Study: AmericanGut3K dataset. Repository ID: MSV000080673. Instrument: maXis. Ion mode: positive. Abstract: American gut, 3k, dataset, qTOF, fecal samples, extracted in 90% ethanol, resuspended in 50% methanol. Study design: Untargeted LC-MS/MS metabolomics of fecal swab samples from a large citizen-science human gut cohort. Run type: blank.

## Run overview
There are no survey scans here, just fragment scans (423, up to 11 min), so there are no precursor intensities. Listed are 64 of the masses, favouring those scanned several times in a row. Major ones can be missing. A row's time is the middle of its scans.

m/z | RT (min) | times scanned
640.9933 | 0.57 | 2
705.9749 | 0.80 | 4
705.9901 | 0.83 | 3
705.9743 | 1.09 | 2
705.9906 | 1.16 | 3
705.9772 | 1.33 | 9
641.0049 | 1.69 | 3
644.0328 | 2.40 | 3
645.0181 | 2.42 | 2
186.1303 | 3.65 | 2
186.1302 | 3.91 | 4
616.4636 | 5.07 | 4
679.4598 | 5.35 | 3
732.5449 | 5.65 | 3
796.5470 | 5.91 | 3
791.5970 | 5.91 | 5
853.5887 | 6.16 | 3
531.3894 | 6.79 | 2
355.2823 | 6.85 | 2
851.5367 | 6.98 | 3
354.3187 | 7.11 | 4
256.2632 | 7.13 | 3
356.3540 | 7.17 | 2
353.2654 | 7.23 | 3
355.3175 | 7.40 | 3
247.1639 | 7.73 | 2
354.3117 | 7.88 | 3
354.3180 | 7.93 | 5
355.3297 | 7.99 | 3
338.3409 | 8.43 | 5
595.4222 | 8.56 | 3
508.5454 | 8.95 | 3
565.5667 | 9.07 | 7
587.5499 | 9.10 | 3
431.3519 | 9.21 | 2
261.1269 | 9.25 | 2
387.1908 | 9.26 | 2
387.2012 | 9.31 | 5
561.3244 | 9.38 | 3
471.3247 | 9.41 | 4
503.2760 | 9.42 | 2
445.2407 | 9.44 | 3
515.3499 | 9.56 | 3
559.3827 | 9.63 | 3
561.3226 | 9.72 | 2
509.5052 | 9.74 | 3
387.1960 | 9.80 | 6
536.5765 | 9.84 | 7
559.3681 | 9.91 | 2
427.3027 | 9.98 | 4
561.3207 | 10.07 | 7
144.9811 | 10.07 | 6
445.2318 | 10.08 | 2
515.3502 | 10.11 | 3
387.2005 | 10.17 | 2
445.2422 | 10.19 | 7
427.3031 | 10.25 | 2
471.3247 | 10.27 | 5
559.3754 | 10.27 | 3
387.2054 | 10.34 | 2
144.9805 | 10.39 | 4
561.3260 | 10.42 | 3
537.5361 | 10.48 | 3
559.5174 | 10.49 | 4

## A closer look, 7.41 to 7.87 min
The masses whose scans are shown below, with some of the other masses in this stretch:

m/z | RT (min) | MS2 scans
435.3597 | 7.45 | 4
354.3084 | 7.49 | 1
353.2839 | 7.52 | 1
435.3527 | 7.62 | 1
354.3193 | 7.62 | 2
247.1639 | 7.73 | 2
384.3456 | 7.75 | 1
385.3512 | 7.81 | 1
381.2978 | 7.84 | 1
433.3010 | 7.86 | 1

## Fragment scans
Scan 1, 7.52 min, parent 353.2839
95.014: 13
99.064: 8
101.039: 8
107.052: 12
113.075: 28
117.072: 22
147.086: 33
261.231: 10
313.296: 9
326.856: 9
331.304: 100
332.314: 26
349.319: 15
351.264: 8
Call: Small ions: 101.039 C8H5+.

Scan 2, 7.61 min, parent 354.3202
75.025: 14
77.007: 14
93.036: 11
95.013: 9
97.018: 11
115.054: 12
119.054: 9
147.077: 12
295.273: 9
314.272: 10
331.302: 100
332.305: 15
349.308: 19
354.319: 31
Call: Small ions: 115.054 C9H7+, 95.013 C5H3O2+.

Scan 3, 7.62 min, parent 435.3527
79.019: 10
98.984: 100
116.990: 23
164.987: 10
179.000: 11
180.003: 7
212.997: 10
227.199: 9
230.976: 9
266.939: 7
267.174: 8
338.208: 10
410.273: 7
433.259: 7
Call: Best ion formula, uncertain: C24H48N2NaO3+. This scan alone may not settle the call. (p = 0.68).
Candidates for C24H48N2O3 [M+Na]+, with the chance of each:
2-amino-6-(octadecanoylamino)hexanoic acid, CCCCCCCCCCCCCCCCCC(=O)NCCCCC(N)C(=O)O: 0.33
other: 0.67
Peak assignments:
m/z 227.199 C14H27O2+

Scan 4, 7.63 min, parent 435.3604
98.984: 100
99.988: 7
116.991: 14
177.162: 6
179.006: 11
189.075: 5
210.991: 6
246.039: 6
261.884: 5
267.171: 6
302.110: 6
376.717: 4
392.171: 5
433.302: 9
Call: [M+H]+ of C24H51O4P; best candidate, uncertain: Tris(2-ethylhexyl)phosphate, CCCCC(CC)COP(=O)(OCC(CC)CCCC)OCC(CC)CCCC. (p = 0.65).
Candidates for C24H51O4P [M+H]+, with the chance of each:
Tris(2-ethylhexyl)phosphate, CCCCC(CC)COP(=O)(OCC(CC)CCCC)OCC(CC)CCCC: 0.65
dodecyl dihexyl phosphate, CCCCCCCCCCCCOP(=O)(OCCCCCC)OCCCCCC: 0.05
other: 0.30
Peak assignments:
m/z 267.171 C12H28O4P+
m/z 98.984 H4O4P+

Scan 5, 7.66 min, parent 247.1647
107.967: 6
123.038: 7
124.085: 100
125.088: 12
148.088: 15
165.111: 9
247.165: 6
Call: Best ion formula, uncertain: C12H19N6+. This scan alone may not settle the call. Much of the strong signal is not assigned to this ion.

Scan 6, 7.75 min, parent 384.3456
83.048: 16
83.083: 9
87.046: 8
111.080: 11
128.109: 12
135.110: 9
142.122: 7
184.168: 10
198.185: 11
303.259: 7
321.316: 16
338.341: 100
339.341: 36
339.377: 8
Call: Best ion formula, uncertain: C23H46NO3+. (p = 0.83).
Peak assignments:
m/z 338.341 C22H44NO+ (CH2O2 lost)
m/z 321.316 C22H41O+ (CH5NO2 lost)
m/z 198.185 C12H24NO+
m/z 184.168 C11H22NO+
m/z 142.122 C8H16NO+
m/z 111.080 C7H11O+
m/z 83.048 C5H7O+

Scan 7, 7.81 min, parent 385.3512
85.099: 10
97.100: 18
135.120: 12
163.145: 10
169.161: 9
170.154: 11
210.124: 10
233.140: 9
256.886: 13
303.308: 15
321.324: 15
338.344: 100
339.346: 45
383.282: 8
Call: Best ion formula, uncertain: C23H46NO3+. What was isolated is the M+1 isotope of that ion.

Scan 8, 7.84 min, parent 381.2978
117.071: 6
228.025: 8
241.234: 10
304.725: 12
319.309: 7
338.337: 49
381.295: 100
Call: Best ion formula, uncertain: C21H42NaO4+. This scan alone may not settle the call.

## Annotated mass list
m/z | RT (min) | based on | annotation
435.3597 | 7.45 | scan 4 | tentatively Tris(2-ethylhexyl)phosphate, C24H51O4P [M+H]+, usually a lab contaminant
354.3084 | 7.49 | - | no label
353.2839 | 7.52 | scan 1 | no label
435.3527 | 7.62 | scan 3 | tentatively C24H48N2NaO3+
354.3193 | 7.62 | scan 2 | no label
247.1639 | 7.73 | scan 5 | tentatively C12H19N6+ (the spectrum may be mixed)
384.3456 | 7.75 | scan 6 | tentatively C23H46NO3+
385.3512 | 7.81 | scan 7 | perhaps an isotope peak of C23H46NO3+
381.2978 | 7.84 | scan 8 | tentatively C21H42NaO4+
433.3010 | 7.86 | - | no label